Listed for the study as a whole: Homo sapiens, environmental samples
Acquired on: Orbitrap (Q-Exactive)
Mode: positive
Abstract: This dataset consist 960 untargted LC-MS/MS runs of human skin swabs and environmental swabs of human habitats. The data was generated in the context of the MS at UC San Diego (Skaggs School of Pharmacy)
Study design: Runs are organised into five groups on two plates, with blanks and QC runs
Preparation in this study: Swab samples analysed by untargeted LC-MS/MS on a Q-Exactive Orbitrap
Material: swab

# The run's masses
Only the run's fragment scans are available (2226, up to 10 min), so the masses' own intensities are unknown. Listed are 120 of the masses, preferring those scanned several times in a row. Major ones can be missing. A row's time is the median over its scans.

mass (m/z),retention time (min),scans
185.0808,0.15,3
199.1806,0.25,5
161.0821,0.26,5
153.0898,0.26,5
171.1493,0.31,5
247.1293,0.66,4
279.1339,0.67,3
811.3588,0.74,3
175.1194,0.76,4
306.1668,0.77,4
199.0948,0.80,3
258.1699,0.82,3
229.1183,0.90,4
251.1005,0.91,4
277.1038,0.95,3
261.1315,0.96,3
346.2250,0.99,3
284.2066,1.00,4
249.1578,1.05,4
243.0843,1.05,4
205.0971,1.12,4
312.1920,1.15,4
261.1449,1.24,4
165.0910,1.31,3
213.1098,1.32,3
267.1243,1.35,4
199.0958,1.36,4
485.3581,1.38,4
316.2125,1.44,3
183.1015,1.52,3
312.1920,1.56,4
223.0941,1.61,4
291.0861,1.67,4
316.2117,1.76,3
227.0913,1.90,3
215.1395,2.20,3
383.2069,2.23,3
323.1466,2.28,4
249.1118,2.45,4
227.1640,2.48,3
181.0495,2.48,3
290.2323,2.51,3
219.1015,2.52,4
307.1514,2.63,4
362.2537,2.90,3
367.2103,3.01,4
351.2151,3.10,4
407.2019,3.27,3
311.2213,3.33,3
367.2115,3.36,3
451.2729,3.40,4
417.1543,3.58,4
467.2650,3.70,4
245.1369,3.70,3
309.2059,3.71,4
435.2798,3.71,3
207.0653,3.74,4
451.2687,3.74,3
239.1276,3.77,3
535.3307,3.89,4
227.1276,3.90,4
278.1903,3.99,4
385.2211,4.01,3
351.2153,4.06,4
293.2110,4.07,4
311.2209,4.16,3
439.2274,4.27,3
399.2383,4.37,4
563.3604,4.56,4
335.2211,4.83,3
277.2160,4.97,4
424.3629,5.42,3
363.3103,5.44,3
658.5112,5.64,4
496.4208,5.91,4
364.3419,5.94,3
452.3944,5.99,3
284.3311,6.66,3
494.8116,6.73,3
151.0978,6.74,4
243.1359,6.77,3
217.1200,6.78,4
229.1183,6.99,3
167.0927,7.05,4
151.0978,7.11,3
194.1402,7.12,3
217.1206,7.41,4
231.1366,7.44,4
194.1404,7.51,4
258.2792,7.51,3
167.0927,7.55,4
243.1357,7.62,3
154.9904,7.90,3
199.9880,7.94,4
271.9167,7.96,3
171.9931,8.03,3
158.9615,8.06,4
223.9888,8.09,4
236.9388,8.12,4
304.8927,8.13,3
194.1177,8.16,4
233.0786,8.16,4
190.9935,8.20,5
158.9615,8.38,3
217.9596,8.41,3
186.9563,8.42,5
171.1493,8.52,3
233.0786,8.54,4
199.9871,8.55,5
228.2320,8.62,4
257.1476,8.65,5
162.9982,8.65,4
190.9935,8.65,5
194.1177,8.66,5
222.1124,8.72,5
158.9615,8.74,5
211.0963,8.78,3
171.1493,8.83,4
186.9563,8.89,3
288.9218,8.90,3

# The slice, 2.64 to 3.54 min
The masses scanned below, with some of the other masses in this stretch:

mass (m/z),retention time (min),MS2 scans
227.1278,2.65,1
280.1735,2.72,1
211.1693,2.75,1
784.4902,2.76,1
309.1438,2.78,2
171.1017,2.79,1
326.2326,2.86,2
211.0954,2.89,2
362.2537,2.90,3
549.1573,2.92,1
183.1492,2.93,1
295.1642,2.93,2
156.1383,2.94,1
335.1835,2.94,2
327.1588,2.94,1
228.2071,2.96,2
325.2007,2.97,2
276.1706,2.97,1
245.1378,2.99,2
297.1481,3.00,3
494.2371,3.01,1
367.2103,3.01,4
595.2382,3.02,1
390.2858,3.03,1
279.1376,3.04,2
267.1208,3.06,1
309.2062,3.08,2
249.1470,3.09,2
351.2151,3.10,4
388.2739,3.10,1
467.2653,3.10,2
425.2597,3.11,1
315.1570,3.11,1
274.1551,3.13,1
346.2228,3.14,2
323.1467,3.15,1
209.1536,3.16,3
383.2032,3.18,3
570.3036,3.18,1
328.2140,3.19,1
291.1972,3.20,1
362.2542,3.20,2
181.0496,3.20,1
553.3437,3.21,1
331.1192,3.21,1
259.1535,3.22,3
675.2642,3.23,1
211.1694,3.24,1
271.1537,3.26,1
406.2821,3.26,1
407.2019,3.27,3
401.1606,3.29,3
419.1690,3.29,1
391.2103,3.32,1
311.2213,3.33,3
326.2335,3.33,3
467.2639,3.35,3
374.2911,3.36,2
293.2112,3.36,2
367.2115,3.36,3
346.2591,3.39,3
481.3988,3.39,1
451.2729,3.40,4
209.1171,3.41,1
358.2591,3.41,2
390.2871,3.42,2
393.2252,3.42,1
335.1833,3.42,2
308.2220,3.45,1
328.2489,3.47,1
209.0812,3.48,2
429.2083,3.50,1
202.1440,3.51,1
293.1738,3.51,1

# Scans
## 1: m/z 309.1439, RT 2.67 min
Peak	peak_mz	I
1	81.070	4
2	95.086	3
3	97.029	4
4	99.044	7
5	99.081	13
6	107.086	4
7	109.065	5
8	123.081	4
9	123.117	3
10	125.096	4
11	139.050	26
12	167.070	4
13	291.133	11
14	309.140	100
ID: By mass alone: 139.050 C6H7N2O2+, 125.096 C8H13O+, 123.117 C9H15+, 123.081 C8H11O+, 109.065 C7H9O+, 107.086 C8H11+, 99.081 C6H11O+, 99.044 C5H7O2+, 97.029 C5H5O2+, 95.086 C7H11+, 81.070 C6H9+. Formula: undetermined. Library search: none.

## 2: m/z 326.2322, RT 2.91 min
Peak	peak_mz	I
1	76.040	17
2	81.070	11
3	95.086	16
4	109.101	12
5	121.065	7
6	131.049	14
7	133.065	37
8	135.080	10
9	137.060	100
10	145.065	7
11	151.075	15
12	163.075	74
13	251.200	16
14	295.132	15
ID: Ion formula C18H32NO4+; adduct and structure open. (p = 0.98). Class: Phenols.
Peak formulas, by exact mass:
  m/z 251.200 C16H27O2+
  m/z 163.075 C10H11O2+
  m/z 151.075 C9H11O2+
  m/z 145.065 C10H9O+
  m/z 137.060 C8H9O2+
  m/z 135.080 C9H11O+
  m/z 133.065 C9H9O+
  m/z 131.049 C9H7O+
  m/z 121.065 C8H9O+
  m/z 109.101 C8H13+
  m/z 95.086 C7H11+
  m/z 81.070 C6H9+

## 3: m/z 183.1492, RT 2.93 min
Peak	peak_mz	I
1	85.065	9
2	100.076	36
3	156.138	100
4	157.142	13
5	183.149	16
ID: Ion formula C10H19N2O+; adduct and structure open. (p = 1.00).
Peak formulas, by exact mass:
  m/z 183.149 C10H19N2O+ precursor
  m/z 156.138 C9H18NO+
  m/z 100.076 C5H10NO+
  m/z 85.065 C5H9O+

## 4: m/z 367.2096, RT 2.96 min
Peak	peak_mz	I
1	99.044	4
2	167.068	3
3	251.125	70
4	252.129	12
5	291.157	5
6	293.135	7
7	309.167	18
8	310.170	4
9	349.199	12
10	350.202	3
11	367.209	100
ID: Ion formula C18H32NaO6+; adduct and structure open. This ion alone may not settle the call. (p = 0.96).
Peak formulas, by exact mass:
  m/z 367.209 C18H32NaO6+ precursor
  m/z 349.199 C18H30NaO5+
  m/z 309.167 C15H26NaO5+
  m/z 293.135 C14H22NaO5+
  m/z 291.157 C15H24NaO4+
  m/z 251.125 C12H20NaO4+
  m/z 167.068 C7H12NaO3+
  m/z 99.044 C5H7O2+

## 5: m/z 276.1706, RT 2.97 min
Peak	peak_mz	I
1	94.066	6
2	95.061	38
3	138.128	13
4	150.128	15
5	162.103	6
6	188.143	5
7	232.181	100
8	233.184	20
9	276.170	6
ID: Ion formula C15H22N3O2+; adduct and structure open. (p = 0.95).
Peak formulas, by exact mass:
  m/z 276.170 C15H22N3O2+ precursor
  m/z 232.181 C14H22N3+
  m/z 188.143 C13H18N+
  m/z 162.103 C9H12N3+
  m/z 150.128 C10H16N+
  m/z 138.128 C9H16N+
  m/z 95.061 C5H7N2+
  m/z 94.066 C6H8N+
Possible structures for C15H21N3O2 [M+H]+ (probability):
  CCCCCc1cccn1C(Cc1cnc[nH]1)C(=O)O (in silico) 0.12
  something else 0.88

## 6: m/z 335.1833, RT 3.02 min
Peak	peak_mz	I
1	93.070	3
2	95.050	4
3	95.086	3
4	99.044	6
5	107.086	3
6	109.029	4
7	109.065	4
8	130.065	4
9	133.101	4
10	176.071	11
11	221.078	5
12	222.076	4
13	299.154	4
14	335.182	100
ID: Ion C17H28NaO5+, likely [M+Na]+ of C17H28O5; structure open. A better scan would help confirm this. (p = 0.71).
Peak formulas, by exact mass:
  m/z 335.182 C17H28NaO5+ precursor
  m/z 221.078 C10H14NaO4+
  m/z 133.101 C10H13+
  m/z 109.065 C7H9O+
  m/z 109.029 C6H5O2+
  m/z 107.086 C8H11+
  m/z 99.044 C5H7O2+
  m/z 95.086 C7H11+
  m/z 95.050 C6H7O+
  m/z 93.070 C7H9+

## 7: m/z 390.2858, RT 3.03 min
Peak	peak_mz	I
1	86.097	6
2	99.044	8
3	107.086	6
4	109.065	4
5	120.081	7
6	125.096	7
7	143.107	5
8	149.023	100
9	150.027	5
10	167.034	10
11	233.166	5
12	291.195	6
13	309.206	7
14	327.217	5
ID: By mass alone: 125.096 C8H13O+, 120.081 C8H10N+, 107.086 C8H11+, 99.044 C5H7O2+, 86.097 C5H12N+. Formula: undetermined. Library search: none.

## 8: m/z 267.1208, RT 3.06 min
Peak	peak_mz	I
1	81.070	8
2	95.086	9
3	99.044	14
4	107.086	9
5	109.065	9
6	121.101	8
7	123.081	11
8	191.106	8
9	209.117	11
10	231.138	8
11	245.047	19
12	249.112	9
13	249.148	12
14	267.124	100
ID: Neutral losses: H2O to 249.112. By mass alone: 123.081 C8H11O+, 121.101 C9H13+, 109.065 C7H9O+, 107.086 C8H11+, 99.044 C5H7O2+, 95.086 C7H11+, 81.070 C6H9+. Formula: undetermined. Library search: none.

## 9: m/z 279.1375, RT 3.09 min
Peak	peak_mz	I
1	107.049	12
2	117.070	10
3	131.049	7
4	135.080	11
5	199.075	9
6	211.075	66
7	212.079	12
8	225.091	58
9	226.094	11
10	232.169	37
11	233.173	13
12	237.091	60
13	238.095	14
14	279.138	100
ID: [M+H]+ of C19H18O2; a weak lead is Oc1ccc2cc1Oc1ccc(cc1)CCC=CC=CC2 or something close to it. (p = 0.51).
Peak formulas, by exact mass:
  m/z 279.138 C19H19O2+ precursor
  m/z 237.091 C16H13O2+
  m/z 225.091 C15H13O2+
  m/z 211.075 C14H11O2+
  m/z 199.075 C13H11O2+
  m/z 135.080 C9H11O+
  m/z 131.049 C9H7O+
  m/z 117.070 C9H9+
  m/z 107.049 C7H7O+
Possible structures for C19H18O2 [M+H]+ (probability):
  Oc1ccc2cc1Oc1ccc(cc1)CCC=CC=CC2 0.41
  Oc1ccc2cc1-c1cc(ccc1O)CCC=CC=CC2 0.03
  something else 0.56

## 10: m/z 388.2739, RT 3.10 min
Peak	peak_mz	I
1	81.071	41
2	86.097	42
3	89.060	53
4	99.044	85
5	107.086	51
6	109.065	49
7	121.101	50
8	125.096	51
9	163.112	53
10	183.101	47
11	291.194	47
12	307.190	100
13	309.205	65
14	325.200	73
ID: By mass alone: 125.096 C8H13O+, 121.101 C9H13+, 109.065 C7H9O+, 107.086 C8H11+, 99.044 C5H7O2+, 89.060 C4H9O2+, 86.097 C5H12N+, 81.071 C6H9+. Formula: undetermined. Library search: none.

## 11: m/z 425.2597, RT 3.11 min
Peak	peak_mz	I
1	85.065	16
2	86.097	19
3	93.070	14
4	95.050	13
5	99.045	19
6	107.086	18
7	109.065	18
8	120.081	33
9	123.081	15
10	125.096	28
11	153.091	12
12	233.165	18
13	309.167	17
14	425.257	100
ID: By mass alone: 125.096 C8H13O+, 123.081 C8H11O+, 120.081 C8H10N+, 109.065 C7H9O+, 107.086 C8H11+, 99.045 C5H7O2+, 95.050 C6H7O+, 93.070 C7H9+, 86.097 C5H12N+, 85.065 C5H9O+. Formula: undetermined. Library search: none.

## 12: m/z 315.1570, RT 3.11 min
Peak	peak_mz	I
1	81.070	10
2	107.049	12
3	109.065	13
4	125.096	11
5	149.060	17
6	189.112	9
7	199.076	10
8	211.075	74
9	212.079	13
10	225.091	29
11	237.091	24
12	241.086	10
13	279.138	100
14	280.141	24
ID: Ion formula C17H24NaO4+; adduct and structure open. This ion alone may not settle the call.

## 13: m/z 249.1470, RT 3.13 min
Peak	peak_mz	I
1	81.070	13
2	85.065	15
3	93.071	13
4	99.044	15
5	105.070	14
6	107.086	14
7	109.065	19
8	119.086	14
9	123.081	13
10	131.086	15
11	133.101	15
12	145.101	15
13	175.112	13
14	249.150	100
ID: Ion formula C15H21O3+; adduct and structure open. A better scan would help confirm this. (p = 0.91).
Peak formulas, by exact mass:
  m/z 249.150 C15H21O3+ precursor
  m/z 175.112 C12H15O+
  m/z 145.101 C11H13+
  m/z 133.101 C10H13+
  m/z 131.086 C10H11+
  m/z 123.081 C8H11O+
  m/z 119.086 C9H11+
  m/z 109.065 C7H9O+
  m/z 107.086 C8H11+
  m/z 105.070 C8H9+
  m/z 99.044 C5H7O2+
  m/z 85.065 C5H9O+
  m/z 81.070 C6H9+

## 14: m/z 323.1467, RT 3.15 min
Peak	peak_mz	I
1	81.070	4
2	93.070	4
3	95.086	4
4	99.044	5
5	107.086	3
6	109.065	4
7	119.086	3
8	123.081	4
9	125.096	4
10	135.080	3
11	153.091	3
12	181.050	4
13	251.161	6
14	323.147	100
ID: Ion formula C15H24NaO6+; adduct and structure open. This ion alone may not settle the call. (p = 0.92).
Peak formulas, by exact mass:
  m/z 323.147 C15H24NaO6+ precursor
  m/z 251.161 C13H24NaO3+
  m/z 181.050 C9H9O4+
  m/z 153.091 C9H13O2+
  m/z 135.080 C9H11O+
  m/z 125.096 C8H13O+
  m/z 123.081 C8H11O+
  m/z 119.086 C9H11+
  m/z 109.065 C7H9O+
  m/z 107.086 C8H11+
  m/z 99.044 C5H7O2+
  m/z 95.086 C7H11+
  m/z 93.070 C7H9+
  m/z 81.070 C6H9+

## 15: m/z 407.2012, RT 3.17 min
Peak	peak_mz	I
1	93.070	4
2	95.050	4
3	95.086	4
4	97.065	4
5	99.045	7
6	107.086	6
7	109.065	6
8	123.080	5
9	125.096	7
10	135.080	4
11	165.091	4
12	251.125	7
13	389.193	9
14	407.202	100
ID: Neutral losses: H2O to 389.193. By mass alone: 125.096 C8H13O+, 123.080 C8H11O+, 109.065 C7H9O+, 107.086 C8H11+, 99.045 C5H7O2+, 97.065 C6H9O+, 95.086 C7H11+, 95.050 C6H7O+, 93.070 C7H9+. Formula: undetermined. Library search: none.

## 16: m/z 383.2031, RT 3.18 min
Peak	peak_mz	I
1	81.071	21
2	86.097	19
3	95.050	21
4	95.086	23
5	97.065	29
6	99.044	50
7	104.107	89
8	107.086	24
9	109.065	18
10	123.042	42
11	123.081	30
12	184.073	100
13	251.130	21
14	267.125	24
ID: By mass alone: 123.081 C8H11O+, 109.065 C7H9O+, 107.086 C8H11+, 104.107 C5H14NO+, 99.044 C5H7O2+, 97.065 C6H9O+, 95.086 C7H11+, 95.050 C6H7O+, 86.097 C5H12N+, 81.071 C6H9+. Formula: undetermined. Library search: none.

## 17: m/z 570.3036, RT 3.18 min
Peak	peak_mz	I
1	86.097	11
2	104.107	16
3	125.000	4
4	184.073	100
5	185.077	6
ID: By mass alone: 104.107 C5H14NO+, 86.097 C5H12N+. Formula: undetermined. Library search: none.

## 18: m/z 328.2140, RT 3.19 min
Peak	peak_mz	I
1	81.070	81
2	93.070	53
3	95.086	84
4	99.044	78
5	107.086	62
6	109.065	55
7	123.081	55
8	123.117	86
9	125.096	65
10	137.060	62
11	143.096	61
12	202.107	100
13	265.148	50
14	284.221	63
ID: By mass alone: 125.096 C8H13O+, 123.117 C9H15+, 123.081 C8H11O+, 109.065 C7H9O+, 107.086 C8H11+, 99.044 C5H7O2+, 95.086 C7H11+, 93.070 C7H9+, 81.070 C6H9+. Formula: undetermined. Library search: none.

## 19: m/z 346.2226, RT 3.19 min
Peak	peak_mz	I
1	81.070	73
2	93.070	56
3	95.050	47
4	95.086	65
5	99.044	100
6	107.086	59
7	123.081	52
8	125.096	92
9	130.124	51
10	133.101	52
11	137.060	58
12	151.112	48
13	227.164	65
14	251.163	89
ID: Tentative composition C17H32NO6+. (p = 0.78).
Peak formulas, by exact mass:
  m/z 227.164 C13H23O3+
  m/z 151.112 C10H15O+
  m/z 137.060 C8H9O2+
  m/z 133.101 C10H13+
  m/z 125.096 C8H13O+
  m/z 123.081 C8H11O+
  m/z 107.086 C8H11+
  m/z 99.044 C5H7O2+
  m/z 95.086 C7H11+
  m/z 95.050 C6H7O+
  m/z 93.070 C7H9+
  m/z 81.070 C6H9+

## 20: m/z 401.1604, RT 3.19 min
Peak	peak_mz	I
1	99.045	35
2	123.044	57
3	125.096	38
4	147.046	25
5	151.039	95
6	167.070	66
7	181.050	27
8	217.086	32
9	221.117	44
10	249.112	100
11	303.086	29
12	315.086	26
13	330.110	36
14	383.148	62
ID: Tentative composition C22H25O7+. A better scan would help confirm this. (p = 0.59).
Peak formulas, by exact mass:
  m/z 383.148 C22H23O6+
  m/z 330.110 C18H18O6+•
  m/z 315.086 C17H15O6+
  m/z 303.086 C16H15O6+
  m/z 249.112 C14H17O4+
  m/z 221.117 C13H17O3+
  m/z 217.086 C13H13O3+
  m/z 181.050 C9H9O4+
  m/z 167.070 C9H11O3+
  m/z 151.039 C8H7O3+
  m/z 125.096 C8H13O+
  m/z 123.044 C7H7O2+
  m/z 99.045 C5H7O2+

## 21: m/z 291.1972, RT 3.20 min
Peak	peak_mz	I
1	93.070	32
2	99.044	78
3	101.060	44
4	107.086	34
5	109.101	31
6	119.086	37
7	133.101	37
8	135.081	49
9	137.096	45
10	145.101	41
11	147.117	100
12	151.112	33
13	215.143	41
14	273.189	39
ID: Ion C18H27O3+, likely [M+H]+ of C18H26O3; structure open. (p = 0.79).
Peak formulas, by exact mass:
  m/z 215.143 C15H19O+
  m/z 151.112 C10H15O+
  m/z 147.117 C11H15+
  m/z 145.101 C11H13+
  m/z 137.096 C9H13O+
  m/z 135.081 C9H11O+
  m/z 133.101 C10H13+
  m/z 119.086 C9H11+
  m/z 109.101 C8H13+
  m/z 107.086 C8H11+
  m/z 101.060 C5H9O2+
  m/z 99.044 C5H7O2+
  m/z 93.070 C7H9+

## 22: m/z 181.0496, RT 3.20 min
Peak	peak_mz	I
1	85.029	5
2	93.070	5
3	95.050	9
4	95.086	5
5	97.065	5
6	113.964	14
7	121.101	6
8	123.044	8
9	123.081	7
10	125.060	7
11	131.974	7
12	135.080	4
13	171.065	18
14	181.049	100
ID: Ion formula C9H9O4+; adduct and structure open.

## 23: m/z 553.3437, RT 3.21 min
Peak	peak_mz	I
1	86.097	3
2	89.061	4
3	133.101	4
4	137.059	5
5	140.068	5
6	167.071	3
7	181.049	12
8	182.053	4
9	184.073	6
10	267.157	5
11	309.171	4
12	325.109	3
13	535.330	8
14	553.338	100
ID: By mass alone: 167.071 C9H11O3+, 133.101 C10H13+. Formula: undetermined. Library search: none.

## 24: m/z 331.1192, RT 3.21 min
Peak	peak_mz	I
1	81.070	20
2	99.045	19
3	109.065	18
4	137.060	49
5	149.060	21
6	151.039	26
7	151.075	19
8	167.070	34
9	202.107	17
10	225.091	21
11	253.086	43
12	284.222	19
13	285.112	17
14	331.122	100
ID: By mass alone: 109.065 C7H9O+, 99.045 C5H7O2+, 81.070 C6H9+. Candidate ion formulas, none certain: C17H20N2O3P+, score 0.13. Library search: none.

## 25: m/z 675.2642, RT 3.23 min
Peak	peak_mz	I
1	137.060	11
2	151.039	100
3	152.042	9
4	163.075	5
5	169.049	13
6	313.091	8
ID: [M+H]+ of C34H42O14; a weak lead is COc1cc(CC(CO)C(CO)Cc2ccc(OC3OC(COC(=O)c4ccc(O)c(OC)c4)C(O)C(O)C3O)c(OC)c2)ccc1O or something close to it. (p = 0.52). Class: Lignan glycosides.
Peak formulas, by exact mass:
  m/z 313.091 C14H17O8+
  m/z 169.049 C8H9O4+
  m/z 163.075 C10H11O2+
  m/z 151.039 C8H7O3+
  m/z 137.060 C8H9O2+
Possible structures for C34H42O14 [M+H]+ (probability):
  COc1cc(CC(CO)C(CO)Cc2ccc(OC3OC(COC(=O)c4ccc(O)c(OC)c4)C(O)C(O)C3O)c(OC)c2)ccc1O 0.41
  something else 0.59

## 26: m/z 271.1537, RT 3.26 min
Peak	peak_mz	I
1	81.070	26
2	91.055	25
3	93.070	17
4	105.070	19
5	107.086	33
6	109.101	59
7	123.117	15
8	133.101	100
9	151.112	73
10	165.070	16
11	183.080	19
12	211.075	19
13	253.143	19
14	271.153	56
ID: Ion formula C14H23O5+; adduct and structure open. (p = 0.99).
Peak formulas, by exact mass:
  m/z 271.153 C14H23O5+ precursor
  m/z 253.143 C14H21O4+
  m/z 183.080 C13H11O+
  m/z 151.112 C10H15O+
  m/z 133.101 C10H13+
  m/z 123.117 C9H15+
  m/z 109.101 C8H13+
  m/z 107.086 C8H11+
  m/z 105.070 C8H9+
  m/z 93.070 C7H9+
  m/z 91.055 C7H7+
  m/z 81.070 C6H9+

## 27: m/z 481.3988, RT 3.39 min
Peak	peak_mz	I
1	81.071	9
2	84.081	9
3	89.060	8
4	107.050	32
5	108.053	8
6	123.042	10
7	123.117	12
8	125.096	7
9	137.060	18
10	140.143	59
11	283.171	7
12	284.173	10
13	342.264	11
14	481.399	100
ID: Ion C28H53N2O4+, likely [M+H]+ of C28H52N2O4; structure open. (p = 0.95). Class: Fatty Acyls.
Peak formulas, by exact mass:
  m/z 481.399 C28H53N2O4+ precursor
  m/z 342.264 C19H36NO4+
  m/z 284.173 C14H24N2O4+•
  m/z 140.143 C9H18N+
  m/z 137.060 C8H9O2+
  m/z 125.096 C8H13O+
  m/z 123.117 C9H15+
  m/z 107.050 C7H7O+
  m/z 84.081 C5H10N+
  m/z 81.071 C6H9+
Possible structures for C28H52N2O4 [M+H]+ (probability):
  Bis(2,2,6,6-tetramethyl-4-piperidyl)sebacate, CC1(C)CC(OC(=O)CCCCCCCCC(=O)OC2CC(C)(C)NC(C)(C)C2)CC(C)(C)N1 0.16
  CC1(C)CC(OC(=O)C(CCCCCCCC(=O)O)C2CC(C)(C)NC(C)(C)C2)CC(C)(C)N1 0.04
  bis(2,2,4,6-tetramethylpiperidin-4-yl) decanedioate, CC1CC(C)(OC(=O)CCCCCCCCC(=O)OC2(C)CC(C)NC(C)(C)C2)CC(C)(C)N1 0.03
  bis(2,2,6,6-tetramethylpiperidin-3-yl) decanedioate, CC1(C)CCC(OC(=O)CCCCCCCCC(=O)OC2CCC(C)(C)NC2(C)C)C(C)(C)N1 0.03
  something else 0.74

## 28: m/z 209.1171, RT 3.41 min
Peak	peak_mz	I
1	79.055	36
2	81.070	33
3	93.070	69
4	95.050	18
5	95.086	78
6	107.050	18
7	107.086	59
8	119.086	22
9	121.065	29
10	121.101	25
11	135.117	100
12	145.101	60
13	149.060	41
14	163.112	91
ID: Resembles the [M+H]+ spectrum of Dihydroactinidiolide (CC1(C)CCCC2(C)OC(=O)C=C12, m/z 181.1223); the precursor differs by +CO. So [M+H]+ of C12H16O3. The scaffold is a hypothesis.
Peak formulas, by exact mass:
  m/z 163.112 C11H15O+
  m/z 149.060 C9H9O2+
  m/z 145.101 C11H13+
  m/z 135.117 C10H15+
  m/z 121.101 C9H13+
  m/z 121.065 C8H9O+
  m/z 119.086 C9H11+
  m/z 107.086 C8H11+
  m/z 107.050 C7H7O+
  m/z 95.086 C7H11+
  m/z 95.050 C6H7O+
  m/z 93.070 C7H9+
  m/z 81.070 C6H9+
  m/z 79.055 C6H7+

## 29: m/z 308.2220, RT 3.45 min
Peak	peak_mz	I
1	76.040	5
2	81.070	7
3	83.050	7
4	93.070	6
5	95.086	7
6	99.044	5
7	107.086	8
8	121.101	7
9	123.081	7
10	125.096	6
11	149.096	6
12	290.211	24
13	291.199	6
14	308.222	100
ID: Ion formula C18H30NO3+; adduct and structure open. (p = 0.98).
Peak formulas, by exact mass:
  m/z 308.222 C18H30NO3+ precursor
  m/z 290.211 C18H28NO2+
  m/z 149.096 C10H13O+
  m/z 125.096 C8H13O+
  m/z 123.081 C8H11O+
  m/z 121.101 C9H13+
  m/z 107.086 C8H11+
  m/z 99.044 C5H7O2+
  m/z 95.086 C7H11+
  m/z 93.070 C7H9+
  m/z 83.050 C5H7O+
  m/z 81.070 C6H9+
  m/z 76.040 C2H6NO2+

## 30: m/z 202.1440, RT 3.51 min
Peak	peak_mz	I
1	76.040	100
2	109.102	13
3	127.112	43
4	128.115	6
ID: Putatively Capryloylglycine (C10H19NO3, [M+H]+): CCCCCCCC(=O)NCC(=O)O.
Peak formulas, by exact mass:
  m/z 127.112 C8H15O+ (*C(=O)CCCCCCC)
  m/z 109.102 C8H13+
  m/z 76.040 C2H6NO2+

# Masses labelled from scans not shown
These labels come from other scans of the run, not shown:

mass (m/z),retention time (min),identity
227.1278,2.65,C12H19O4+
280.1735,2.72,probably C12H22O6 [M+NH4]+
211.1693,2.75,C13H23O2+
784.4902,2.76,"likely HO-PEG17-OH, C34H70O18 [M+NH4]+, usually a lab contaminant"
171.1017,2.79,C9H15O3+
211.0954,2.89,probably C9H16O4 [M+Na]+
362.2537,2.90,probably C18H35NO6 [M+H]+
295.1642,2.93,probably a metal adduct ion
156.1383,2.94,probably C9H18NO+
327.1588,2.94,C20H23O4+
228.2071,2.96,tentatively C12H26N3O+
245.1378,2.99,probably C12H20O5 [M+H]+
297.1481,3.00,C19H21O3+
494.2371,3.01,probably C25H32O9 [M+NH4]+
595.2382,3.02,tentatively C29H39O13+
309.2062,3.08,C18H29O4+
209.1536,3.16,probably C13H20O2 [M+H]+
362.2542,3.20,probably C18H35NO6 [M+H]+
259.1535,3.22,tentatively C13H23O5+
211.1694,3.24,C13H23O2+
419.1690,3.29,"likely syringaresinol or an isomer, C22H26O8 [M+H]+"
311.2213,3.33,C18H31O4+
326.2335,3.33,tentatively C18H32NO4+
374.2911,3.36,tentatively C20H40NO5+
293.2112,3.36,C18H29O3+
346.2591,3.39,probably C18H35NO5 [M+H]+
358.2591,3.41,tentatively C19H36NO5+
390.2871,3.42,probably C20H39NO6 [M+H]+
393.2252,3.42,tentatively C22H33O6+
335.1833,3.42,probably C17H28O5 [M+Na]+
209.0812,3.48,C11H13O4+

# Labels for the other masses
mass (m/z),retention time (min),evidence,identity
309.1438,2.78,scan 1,unlabelled
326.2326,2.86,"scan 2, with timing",probably [M+H-2H2O]+ of the molecule that gives 362.2537 (C18H35NO6)
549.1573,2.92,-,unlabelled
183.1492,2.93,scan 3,C10H19N2O+
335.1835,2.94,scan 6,probably C17H28O5 [M+Na]+
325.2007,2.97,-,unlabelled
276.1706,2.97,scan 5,C15H22N3O2+
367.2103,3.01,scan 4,probably C18H32NaO6+
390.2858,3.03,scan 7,unlabelled
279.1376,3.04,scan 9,"tentatively Oc1ccc2cc1Oc1ccc(cc1)CCC=CC=CC2 or an isomer, C19H18O2 [M+H]+"
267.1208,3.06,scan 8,unlabelled
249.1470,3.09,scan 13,probably C15H21O3+
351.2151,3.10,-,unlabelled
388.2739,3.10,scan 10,unlabelled
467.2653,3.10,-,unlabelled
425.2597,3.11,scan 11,unlabelled
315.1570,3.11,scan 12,probably C17H24NaO4+
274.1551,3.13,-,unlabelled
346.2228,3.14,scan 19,tentatively C17H32NO6+
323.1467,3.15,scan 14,probably C15H24NaO6+
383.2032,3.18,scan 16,unlabelled
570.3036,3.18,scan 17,unlabelled
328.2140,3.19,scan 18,unlabelled
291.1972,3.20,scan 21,probably C18H26O3 [M+H]+
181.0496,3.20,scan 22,probably C9H9O4+
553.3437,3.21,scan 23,unlabelled
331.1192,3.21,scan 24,unlabelled
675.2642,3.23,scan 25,"tentatively COc1cc(CC(CO)C(CO)Cc2ccc(OC3OC(COC(=O)c4ccc(O)c(OC)c4)C(O)C(O)C3O)c(OC)c2)ccc1O or an isomer, C34H42O14 [M+H]+"
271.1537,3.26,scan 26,C14H23O5+
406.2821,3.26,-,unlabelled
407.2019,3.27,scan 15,unlabelled
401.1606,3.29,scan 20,tentatively C22H25O7+
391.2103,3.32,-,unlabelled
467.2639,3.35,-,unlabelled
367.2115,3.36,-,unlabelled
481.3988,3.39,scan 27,probably C28H52N2O4 [M+H]+
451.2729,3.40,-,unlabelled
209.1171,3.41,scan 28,probably C12H16O3 [M+H]+
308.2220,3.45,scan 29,C18H30NO3+
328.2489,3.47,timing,probably [M+H-H2O]+ of the molecule that gives 346.2591 (C18H35NO5)
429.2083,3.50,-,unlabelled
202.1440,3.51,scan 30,"putatively Capryloylglycine, C10H19NO3 [M+H]+"
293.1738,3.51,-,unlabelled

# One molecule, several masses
- At 2.90 min, 2 masses probably come from one molecule, C18H35NO6: 362.2537 [M+H]+ and 326.2326 [M+H-2H2O]+.
- At 3.39 min, 2 masses probably come from one molecule, C18H35NO5: 346.2591 [M+H]+ and 328.2489 [M+H-H2O]+.